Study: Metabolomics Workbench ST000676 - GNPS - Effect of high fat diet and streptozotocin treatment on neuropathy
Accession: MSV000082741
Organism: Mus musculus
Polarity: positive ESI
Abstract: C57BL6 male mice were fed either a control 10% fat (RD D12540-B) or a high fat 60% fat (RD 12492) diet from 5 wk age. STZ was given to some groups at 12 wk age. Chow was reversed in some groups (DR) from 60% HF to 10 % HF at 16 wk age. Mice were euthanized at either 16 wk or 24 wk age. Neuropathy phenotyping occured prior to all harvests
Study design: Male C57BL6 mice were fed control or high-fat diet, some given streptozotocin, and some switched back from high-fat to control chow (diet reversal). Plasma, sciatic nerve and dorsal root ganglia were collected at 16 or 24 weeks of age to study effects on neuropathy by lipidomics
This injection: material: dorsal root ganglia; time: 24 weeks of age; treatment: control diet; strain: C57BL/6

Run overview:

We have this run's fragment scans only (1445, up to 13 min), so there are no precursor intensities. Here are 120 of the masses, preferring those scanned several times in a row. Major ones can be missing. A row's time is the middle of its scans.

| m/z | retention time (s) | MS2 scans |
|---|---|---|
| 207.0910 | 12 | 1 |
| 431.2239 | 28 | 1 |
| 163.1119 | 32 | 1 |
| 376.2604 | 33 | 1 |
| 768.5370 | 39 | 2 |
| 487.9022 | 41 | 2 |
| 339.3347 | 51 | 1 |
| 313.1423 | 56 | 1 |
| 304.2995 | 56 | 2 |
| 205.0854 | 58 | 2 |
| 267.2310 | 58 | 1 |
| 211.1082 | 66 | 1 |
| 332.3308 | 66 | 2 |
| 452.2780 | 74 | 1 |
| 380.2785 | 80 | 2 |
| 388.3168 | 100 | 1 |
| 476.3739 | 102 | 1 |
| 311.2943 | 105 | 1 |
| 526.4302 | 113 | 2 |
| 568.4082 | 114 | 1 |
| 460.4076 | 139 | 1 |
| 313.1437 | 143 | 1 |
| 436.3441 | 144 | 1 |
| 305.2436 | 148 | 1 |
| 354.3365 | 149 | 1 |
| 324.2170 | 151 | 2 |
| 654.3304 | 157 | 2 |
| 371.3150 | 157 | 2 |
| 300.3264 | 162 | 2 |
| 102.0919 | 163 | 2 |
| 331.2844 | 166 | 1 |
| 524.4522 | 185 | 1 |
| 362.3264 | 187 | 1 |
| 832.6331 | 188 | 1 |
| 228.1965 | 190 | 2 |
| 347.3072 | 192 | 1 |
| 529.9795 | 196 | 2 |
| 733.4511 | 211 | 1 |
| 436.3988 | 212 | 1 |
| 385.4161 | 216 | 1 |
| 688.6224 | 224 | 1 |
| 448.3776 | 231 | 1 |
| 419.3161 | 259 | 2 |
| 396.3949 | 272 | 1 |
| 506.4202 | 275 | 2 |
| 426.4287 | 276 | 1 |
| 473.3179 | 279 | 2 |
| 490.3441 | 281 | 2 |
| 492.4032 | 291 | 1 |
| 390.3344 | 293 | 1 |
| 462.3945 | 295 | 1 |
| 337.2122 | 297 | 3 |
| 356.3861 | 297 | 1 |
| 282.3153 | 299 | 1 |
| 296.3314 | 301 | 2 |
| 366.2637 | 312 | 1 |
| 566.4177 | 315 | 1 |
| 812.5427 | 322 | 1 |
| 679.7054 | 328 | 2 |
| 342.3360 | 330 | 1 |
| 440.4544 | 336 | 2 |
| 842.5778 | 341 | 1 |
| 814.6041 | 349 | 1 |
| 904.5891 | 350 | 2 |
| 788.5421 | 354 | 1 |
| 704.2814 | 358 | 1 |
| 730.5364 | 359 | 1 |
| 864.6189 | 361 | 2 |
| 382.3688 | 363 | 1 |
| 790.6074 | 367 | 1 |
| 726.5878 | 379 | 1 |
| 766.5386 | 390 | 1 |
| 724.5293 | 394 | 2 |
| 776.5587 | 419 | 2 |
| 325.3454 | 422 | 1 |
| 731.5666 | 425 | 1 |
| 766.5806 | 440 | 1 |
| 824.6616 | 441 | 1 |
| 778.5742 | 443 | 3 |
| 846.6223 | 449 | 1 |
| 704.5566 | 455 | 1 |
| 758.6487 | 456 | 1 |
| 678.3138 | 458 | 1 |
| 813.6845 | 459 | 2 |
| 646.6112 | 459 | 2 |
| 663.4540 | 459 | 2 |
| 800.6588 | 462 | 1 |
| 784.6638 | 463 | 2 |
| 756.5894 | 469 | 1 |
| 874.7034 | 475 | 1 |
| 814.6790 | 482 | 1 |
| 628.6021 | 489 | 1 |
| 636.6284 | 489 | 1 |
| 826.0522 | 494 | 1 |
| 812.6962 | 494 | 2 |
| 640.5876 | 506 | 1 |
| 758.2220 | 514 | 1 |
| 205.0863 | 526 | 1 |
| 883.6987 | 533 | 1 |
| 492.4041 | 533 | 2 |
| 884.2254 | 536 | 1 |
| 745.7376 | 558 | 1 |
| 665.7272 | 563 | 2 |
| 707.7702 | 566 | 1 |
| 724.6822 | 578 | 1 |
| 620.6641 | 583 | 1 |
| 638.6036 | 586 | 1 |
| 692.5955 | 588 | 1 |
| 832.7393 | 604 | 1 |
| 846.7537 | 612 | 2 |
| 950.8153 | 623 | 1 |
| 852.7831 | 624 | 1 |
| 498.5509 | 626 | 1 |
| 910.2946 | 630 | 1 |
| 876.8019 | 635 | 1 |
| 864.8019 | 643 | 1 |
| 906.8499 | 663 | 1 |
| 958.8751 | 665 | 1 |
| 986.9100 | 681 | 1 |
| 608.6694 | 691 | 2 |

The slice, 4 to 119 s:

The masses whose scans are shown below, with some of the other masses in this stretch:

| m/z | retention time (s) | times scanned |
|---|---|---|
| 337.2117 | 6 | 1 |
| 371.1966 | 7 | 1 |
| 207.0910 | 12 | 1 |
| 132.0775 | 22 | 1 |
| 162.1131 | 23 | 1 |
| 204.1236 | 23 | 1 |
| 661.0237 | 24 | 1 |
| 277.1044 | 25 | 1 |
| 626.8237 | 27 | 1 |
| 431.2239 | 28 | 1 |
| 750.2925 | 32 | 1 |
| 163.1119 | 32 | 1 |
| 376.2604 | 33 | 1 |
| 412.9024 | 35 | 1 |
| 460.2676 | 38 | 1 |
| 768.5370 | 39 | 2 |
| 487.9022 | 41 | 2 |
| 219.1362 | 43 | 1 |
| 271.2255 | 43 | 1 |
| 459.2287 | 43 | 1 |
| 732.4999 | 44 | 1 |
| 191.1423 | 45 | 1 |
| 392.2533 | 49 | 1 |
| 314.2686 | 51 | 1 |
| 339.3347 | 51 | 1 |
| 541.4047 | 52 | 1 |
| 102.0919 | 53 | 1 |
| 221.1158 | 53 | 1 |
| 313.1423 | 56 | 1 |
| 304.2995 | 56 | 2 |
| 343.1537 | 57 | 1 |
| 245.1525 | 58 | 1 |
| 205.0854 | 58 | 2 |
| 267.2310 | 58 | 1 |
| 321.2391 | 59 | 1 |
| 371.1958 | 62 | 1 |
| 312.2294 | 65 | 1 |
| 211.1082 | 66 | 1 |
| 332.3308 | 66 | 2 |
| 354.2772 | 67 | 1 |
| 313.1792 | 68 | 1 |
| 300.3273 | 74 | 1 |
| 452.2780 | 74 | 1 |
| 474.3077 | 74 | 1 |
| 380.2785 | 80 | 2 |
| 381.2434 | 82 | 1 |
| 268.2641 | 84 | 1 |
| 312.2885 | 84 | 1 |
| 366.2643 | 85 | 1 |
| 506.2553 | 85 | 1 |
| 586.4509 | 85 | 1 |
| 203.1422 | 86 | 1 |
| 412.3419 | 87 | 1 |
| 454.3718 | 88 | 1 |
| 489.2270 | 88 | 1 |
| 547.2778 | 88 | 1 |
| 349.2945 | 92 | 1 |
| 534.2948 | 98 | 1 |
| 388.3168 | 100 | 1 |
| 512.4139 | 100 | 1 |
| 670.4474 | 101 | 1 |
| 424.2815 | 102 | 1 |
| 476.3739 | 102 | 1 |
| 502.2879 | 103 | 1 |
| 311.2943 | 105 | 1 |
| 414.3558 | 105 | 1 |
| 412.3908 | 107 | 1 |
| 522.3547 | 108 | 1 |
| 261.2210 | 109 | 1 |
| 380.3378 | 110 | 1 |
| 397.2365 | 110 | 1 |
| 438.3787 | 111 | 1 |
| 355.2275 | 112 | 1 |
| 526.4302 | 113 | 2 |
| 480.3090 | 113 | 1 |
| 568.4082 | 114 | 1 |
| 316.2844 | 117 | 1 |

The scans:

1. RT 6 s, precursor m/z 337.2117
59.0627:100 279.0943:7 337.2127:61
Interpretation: Tentative composition C18H29N2O4+. Much of the strong signal is not assigned to this ion.

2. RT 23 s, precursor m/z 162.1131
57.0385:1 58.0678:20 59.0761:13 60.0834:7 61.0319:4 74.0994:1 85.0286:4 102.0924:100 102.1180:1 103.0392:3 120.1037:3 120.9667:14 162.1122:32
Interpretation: The ion is C7H16NO3+.
Annotated peaks: 85.0286: C4H5O2+; 102.0924: C5H12NO+ loss of C2H4O2; 162.1122: C7H16NO3+ precursor

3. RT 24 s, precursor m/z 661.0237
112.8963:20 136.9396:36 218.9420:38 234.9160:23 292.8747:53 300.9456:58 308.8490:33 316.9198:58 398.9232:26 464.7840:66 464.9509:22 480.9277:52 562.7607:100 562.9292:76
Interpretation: Likely inorganic or metal-containing ion.

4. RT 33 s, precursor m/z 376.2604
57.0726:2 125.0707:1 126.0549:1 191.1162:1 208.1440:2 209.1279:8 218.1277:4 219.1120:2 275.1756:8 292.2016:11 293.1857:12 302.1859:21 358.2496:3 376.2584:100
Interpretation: [M+H]+ of C21H33N3O3; best candidate, uncertain: CC(C)(C)C(=O)Nc1cc(NC(=O)C(C)(C)C)cc(NC(=O)C(C)(C)C)c1. Likely class: Benzene and substituted derivatives.
Annotated peaks: 125.0707: C6H9N2O+; 126.0549: C6H8NO2+; 208.1440: C11H18N3O+; 209.1279: C11H17N2O2+; 218.1277: C12H16N3O+; 219.1120: C12H15N2O2+; 275.1756: C16H23N2O2+; 292.2016: C16H26N3O2+ loss of C5H8O; 293.1857: C16H25N2O3+ loss of C5H9N; 302.1859: C17H24N3O2+ loss of C4H10O; 358.2496: C21H32N3O2+ loss of H2O; 376.2584: C21H34N3O3+ precursor
Possible structures for C21H33N3O3 [M+H]+ (probability): CC(C)(C)C(=O)Nc1cc(NC(=O)C(C)(C)C)cc(NC(=O)C(C)(C)C)c1: 70%; other: 30%

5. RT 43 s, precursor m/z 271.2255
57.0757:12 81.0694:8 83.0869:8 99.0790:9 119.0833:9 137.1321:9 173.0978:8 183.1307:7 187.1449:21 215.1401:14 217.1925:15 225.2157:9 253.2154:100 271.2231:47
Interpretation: Tentative composition C16H31O3+.
Annotated peaks: 81.0694: C6H9+; 137.1321: C10H17+; 253.2154: C16H29O2+ loss of H2O
Possible structures for C16H30O3 [M+H]+ (probability): 7-Keto palmitic acid, CCCCCCCCCC(=O)CCCCCC(=O)O: 10%; 4-(hydroxymethyl)-2-methyltetradec-2-enoic acid, CCCCCCCCCCC(C=C(C)C(=O)O)CO: 6%; 8-Oxohexadecanoic acid, CCCCCCCCC(=O)CCCCCCC(=O)O: 5%; 11-Oxohexadecanoic acid, CCCCCC(=O)CCCCCCCCCC(=O)O: 5%; other: 74%

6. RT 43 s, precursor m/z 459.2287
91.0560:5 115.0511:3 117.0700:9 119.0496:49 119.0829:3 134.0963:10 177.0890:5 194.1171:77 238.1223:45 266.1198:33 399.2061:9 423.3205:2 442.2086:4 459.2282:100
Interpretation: Likely formula C28H30N2O4 ([M+H]+, ion C28H31N2O4+).
Annotated peaks: 117.0700: C9H9+; 119.0496: C8H7O+; 134.0963: C9H12N+; 194.1171: C11H16NO2+; 238.1223: C16H16NO+; 399.2061: C26H27N2O2+ loss of C2H4O2; 459.2282: C28H31N2O4+ precursor

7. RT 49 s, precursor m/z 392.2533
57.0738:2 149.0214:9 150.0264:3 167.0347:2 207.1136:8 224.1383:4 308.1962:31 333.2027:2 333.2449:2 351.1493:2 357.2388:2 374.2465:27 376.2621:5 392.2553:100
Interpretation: Likely formula C21H33N3O4 ([M+H]+, ion C21H34N3O4+). Likely class: Benzene and substituted derivatives.
Annotated peaks: 167.0347: C8H7O4+; 207.1136: C11H15N2O2+; 224.1383: C11H18N3O2+; 308.1962: C16H26N3O3+ loss of C5H8O; 374.2465: C21H32N3O3+ loss of H2O; 392.2553: C21H34N3O4+ precursor
Possible structures for C21H33N3O4 [M+H]+ (probability): CC(C)(C)C(=O)Nc1cc(NC(=O)C(C)(C)C)c(O)c(NC(=O)C(C)(C)C)c1 (in silico): 12%; other: 88%

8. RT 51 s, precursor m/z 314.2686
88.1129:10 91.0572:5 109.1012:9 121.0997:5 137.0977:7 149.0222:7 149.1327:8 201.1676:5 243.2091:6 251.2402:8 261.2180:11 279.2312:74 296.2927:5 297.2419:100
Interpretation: Likely formula C18H32O3 ([M+NH4]+, ion C18H36NO3+).
Annotated peaks: 109.1012: C8H13+; 149.1327: C11H17+; 243.2091: C18H27+; 279.2312: C18H31O2+ loss of H2O + NH3; 297.2419: C18H33O3+ loss of NH3

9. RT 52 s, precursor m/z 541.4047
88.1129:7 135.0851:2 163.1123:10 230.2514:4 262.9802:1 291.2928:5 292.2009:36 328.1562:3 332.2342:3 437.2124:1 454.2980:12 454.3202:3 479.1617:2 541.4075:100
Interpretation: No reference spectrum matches. Formula: undetermined. Small ions: 163.1123 C11H15O+, 88.1129 C5H14N+.

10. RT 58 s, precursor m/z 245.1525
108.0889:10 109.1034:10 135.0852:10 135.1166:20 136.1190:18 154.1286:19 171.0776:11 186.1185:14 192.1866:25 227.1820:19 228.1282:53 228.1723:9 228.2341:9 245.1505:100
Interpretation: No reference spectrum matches. Formula: undetermined. Small ions: 135.1166 C10H15+.

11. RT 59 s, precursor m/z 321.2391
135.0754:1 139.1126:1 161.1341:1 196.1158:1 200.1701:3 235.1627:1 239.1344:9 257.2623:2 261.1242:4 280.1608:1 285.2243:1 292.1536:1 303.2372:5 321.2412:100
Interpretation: Tentative composition C18H34NaO3+. Another ion of the same compound would help confirm this.

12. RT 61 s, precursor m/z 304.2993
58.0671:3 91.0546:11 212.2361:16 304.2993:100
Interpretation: Benzododecinium, CCCCCCCCCCCC[N+](C)(C)Cc1ccccc1 or a close isomer (C21H38N, [M]+). Likely class: Benzene and substituted derivatives.
Annotated peaks: 91.0546: C7H7+; 212.2361: C14H30N+ loss of C7H8; 304.2993: C21H38N+ precursor

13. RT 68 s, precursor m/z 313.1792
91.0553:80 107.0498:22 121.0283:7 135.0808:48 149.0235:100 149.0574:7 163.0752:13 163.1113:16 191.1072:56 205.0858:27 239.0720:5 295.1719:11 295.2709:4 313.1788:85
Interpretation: The ion is C20H25O3+.
Annotated peaks: 91.0553: C7H7+; 107.0498: C7H7O+; 121.0283: C7H5O2+; 135.0808: C9H11O+; 149.0235: C8H5O3+; 163.0752: C10H11O2+; 163.1113: C11H15O+; 191.1072: C12H15O2+; 205.0858: C12H13O3+; 313.1788: C20H25O3+ precursor

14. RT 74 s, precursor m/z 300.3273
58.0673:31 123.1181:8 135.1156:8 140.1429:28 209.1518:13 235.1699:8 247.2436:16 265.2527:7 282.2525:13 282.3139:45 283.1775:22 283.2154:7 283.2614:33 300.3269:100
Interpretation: Tentative composition C19H42NO+.

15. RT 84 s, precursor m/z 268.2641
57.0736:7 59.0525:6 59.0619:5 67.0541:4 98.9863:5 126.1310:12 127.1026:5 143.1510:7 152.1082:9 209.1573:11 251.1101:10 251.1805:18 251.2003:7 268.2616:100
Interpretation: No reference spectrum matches. Formula: undetermined. Small ions: 67.0541 C5H7+.

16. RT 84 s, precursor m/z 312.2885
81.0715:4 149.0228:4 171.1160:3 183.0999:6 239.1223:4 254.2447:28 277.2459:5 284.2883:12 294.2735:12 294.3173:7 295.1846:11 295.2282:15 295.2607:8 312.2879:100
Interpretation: The ion is C19H38NO2+.

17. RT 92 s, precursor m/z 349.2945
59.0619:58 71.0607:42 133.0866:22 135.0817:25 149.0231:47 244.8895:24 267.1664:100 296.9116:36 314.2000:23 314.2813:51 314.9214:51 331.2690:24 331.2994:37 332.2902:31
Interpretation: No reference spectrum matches. Formula: undetermined. Small ions: 133.0866 C6H13O3+, 71.0607 C3H7N2+.

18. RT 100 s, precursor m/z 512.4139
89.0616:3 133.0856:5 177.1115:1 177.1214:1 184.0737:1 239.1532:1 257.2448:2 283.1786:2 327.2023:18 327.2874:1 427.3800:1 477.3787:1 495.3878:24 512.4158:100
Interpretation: Likely formula C26H54O8 ([M+NH4]+, ion C26H58NO8+). Likely class: Organooxygen compounds.
Annotated peaks: 133.0856: C6H13O3+; 177.1115: C8H17O4+; 327.2023: C14H31O8+; 477.3787: C26H53O7+ loss of H2O + NH3; 495.3878: C26H55O8+ loss of NH3; 512.4158: C26H58NO8+ precursor
Possible structures for C26H54O8 [M+NH4]+ (probability): Dodecylheptaglycol, CCCCCCCCCCCCOCCOCCOCCOCCOCCOCCOCCO: 18%; CCCCCCCCCCC(C)OCCOCCOCCOCCOCCOCCOCCO (in silico): 7%; CCCCCCCC(CCCC)OCCOCCOCCOCCOCCOCCOCCO: 6%; other: 69%

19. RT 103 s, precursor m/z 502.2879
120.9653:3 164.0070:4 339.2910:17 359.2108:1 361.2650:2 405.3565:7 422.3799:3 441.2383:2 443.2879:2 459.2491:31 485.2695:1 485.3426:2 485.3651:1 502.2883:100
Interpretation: [M+Na]+ of C23H46NO7P. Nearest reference: LPE 18:1; the fit is partial. Double-bond position and branching are not determined. Class: lysophosphatidylethanolamine.
Annotated peaks: 164.0070: C2H8NNaO4P+; 339.2910: C21H39O3+; 441.2383: C21H39NaO6P+ loss of C2H7NO; 459.2491: C21H41NaO7P+ loss of C2H5N; 502.2883: C23H46NNaO7P+ precursor

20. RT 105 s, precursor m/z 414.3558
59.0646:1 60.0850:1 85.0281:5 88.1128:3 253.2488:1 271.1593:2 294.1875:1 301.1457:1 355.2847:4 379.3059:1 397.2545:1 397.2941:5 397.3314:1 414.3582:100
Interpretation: Level 3: CAR 17:0 | C24H47NO4 | [M+H]+.
Annotated peaks: 85.0281: C4H5O2+; 88.1128: C5H14N+; 355.2847: C21H39O4+ loss of C3H9N; 397.3314: C24H45O4+ loss of NH3; 414.3582: C24H48NO4+ precursor

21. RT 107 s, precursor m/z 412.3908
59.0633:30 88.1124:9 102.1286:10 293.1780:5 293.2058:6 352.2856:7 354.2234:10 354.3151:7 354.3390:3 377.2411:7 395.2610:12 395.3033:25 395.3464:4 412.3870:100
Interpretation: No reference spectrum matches. Formula: undetermined. Small ions: 102.1286 C6H16N+, 88.1124 C5H14N+.

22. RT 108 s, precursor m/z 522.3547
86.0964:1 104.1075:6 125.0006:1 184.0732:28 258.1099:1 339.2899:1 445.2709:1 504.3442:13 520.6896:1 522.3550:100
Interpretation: Level 3: LPC 18:1 | C26H52NO7P | [M+H]+.
Annotated peaks: 86.0964: C5H12N+; 104.1075: C5H14NO+; 125.0006: C2H6O4P+; 184.0732: C5H15NO4P+; 339.2899: C21H39O3+; 504.3442: C26H51NO6P+ loss of H2O; 522.3550: C26H53NO7P+ precursor

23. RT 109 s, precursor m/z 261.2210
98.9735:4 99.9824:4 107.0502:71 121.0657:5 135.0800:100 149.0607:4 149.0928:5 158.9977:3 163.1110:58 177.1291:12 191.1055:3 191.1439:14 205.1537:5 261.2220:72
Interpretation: The ion is C18H29O+.
Annotated peaks: 107.0502: C7H7O+; 121.0657: C8H9O+; 135.0800: C9H11O+; 163.1110: C11H15O+ loss of C7H14; 191.1439: C13H19O+ loss of C5H10; 261.2220: C18H29O+ precursor

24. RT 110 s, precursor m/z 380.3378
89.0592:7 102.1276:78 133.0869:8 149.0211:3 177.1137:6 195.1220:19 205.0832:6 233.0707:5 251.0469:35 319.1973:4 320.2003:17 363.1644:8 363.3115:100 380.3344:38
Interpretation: The ion is C20H46NO5+. Likely class: Organooxygen compounds.
Annotated peaks: 195.1220: C8H19O5+; 363.3115: C20H43O5+ loss of NH3; 380.3344: C20H46NO5+ precursor

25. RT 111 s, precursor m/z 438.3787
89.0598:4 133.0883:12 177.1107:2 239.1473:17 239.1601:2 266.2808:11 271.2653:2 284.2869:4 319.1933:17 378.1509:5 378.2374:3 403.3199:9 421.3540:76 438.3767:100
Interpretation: Likely formula C23H48O6 ([M+NH4]+, ion C23H52NO6+). Likely class: Organooxygen compounds.
Annotated peaks: 239.1473: C10H23O6+; 421.3540: C23H49O6+ loss of NH3; 438.3767: C23H52NO6+ precursor
Possible structures for C23H48O6 [M+NH4]+ (probability): 2-[2-[2-[2-(2-tridecoxyethoxy)ethoxy]ethoxy]ethoxy]ethanol, CCCCCCCCCCCCCOCCOCCOCCOCCOCCO: 27%; other: 73%

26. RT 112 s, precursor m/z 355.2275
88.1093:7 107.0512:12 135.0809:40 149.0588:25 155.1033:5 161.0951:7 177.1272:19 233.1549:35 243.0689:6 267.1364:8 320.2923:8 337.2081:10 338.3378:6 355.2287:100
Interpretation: Tentative composition C23H31O3+.
Annotated peaks: 135.0809: C9H11O+; 149.0588: C9H9O2+; 161.0951: C11H13O+; 177.1272: C12H17O+; 233.1549: C15H21O2+; 267.1364: C18H19O2+ loss of C5H12O; 355.2287: C23H31O3+ precursor

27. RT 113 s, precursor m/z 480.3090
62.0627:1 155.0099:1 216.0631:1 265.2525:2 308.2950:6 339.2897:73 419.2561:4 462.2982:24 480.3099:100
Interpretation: LPE 18:1, C23H46NO7P, [M+H]+; lysophosphatidylethanolamine by its class-specific fragments.
Annotated peaks: 308.2950: C20H38NO+; 339.2897: C21H39O3+; 419.2561: C21H40O6P+ loss of C2H7NO; 462.2982: C23H45NO6P+ loss of H2O; 480.3099: C23H47NO7P+ precursor

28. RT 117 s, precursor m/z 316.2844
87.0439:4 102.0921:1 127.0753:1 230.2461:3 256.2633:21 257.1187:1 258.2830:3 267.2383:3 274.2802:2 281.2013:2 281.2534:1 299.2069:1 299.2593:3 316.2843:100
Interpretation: The ion is C18H38NO3+.
Annotated peaks: 87.0439: C4H7O2+; 102.0921: C5H12NO+; 127.0753: C7H11O2+; 230.2461: C14H32NO+ loss of C4H6O2; 256.2633: C16H34NO+ loss of C2H4O2; 299.2593: C18H35O3+ loss of NH3; 316.2843: C18H38NO3+ precursor
Possible structures for C18H37NO3 [M+H]+ (probability): 2-[dodecyl(2-hydroxyethyl)amino]ethyl acetate, CCCCCCCCCCCCN(CCO)CCOC(C)=O: 26%; other: 74%

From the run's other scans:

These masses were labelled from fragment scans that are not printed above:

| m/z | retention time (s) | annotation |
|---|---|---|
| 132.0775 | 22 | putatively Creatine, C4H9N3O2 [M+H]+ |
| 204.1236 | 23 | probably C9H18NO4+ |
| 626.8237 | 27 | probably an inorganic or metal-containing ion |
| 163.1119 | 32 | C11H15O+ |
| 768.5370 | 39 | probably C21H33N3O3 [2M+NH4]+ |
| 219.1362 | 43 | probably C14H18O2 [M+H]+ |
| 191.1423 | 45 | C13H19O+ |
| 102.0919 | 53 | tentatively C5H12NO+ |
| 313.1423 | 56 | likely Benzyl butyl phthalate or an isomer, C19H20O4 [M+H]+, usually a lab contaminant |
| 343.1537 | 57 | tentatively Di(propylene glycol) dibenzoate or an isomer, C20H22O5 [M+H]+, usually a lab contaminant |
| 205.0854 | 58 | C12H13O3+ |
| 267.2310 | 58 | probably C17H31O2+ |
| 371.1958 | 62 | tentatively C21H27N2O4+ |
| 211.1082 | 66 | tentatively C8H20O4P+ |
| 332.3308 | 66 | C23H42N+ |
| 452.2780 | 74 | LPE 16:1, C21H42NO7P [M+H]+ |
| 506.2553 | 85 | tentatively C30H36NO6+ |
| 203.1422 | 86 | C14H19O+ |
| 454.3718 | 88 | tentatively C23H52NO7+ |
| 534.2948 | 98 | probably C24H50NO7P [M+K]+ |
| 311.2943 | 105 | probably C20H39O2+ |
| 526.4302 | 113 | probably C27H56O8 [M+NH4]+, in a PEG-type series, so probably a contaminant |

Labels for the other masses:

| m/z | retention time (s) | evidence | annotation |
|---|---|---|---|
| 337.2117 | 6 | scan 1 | tentatively C18H29N2O4+ (the spectrum may be mixed) |
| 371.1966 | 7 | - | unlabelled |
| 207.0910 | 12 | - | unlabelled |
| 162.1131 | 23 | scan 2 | C7H16NO3+ |
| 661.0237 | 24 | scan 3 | probably an inorganic or metal-containing ion |
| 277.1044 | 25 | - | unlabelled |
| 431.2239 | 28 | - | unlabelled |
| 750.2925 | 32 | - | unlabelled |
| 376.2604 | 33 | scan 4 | tentatively CC(C)(C)C(=O)Nc1cc(NC(=O)C(C)(C)C)cc(NC(=O)C(C)(C)C)c1, C21H33N3O3 [M+H]+, usually a lab contaminant |
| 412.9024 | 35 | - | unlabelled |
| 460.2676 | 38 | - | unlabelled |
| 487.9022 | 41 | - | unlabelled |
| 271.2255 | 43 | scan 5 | tentatively C16H31O3+ |
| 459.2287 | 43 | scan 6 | probably C28H30N2O4 [M+H]+ |
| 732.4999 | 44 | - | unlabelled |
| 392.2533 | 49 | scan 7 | probably C21H33N3O4 [M+H]+ |
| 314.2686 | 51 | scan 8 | probably C18H32O3 [M+NH4]+ |
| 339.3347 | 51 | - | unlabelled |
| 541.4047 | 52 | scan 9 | unlabelled |
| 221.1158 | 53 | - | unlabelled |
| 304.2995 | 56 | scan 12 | Benzododecinium or an isomer, C21H38N [M]+, usually a lab contaminant |
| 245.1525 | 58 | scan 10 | unlabelled |
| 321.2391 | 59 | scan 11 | tentatively C18H34NaO3+ |
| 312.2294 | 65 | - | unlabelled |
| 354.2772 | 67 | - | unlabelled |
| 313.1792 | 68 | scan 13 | C20H25O3+ |
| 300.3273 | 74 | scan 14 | tentatively C19H42NO+ |
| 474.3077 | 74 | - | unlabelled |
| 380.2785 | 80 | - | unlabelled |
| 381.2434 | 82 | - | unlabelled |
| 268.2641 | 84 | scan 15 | unlabelled |
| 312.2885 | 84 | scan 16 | probably C19H38NO2+ |
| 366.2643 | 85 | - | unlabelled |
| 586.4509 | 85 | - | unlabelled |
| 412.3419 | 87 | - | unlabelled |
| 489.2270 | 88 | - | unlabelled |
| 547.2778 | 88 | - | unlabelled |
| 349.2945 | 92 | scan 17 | unlabelled |
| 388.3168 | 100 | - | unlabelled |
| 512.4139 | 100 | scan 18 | probably C26H54O8 [M+NH4]+ |
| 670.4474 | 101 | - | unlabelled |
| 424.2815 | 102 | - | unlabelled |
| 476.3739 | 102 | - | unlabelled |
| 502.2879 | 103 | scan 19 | tentatively LPE 18:1 or an isomer, C23H46NO7P [M+Na]+ |
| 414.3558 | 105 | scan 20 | CAR 17:0, C24H47NO4 [M+H]+ |
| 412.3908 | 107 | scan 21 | unlabelled |
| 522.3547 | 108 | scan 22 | LPC 18:1, C26H52NO7P [M+H]+ |
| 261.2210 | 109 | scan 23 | C18H29O+ |
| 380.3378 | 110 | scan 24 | C20H46NO5+ |
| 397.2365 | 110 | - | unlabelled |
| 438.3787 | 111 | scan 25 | probably C23H48O6 [M+NH4]+, in a PEG-type series, so probably a contaminant |
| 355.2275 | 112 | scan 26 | tentatively C23H31O3+ |
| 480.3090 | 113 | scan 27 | LPE 18:1, C23H46NO7P [M+H]+ |
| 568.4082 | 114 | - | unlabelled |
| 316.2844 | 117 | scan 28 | C18H38NO3+ |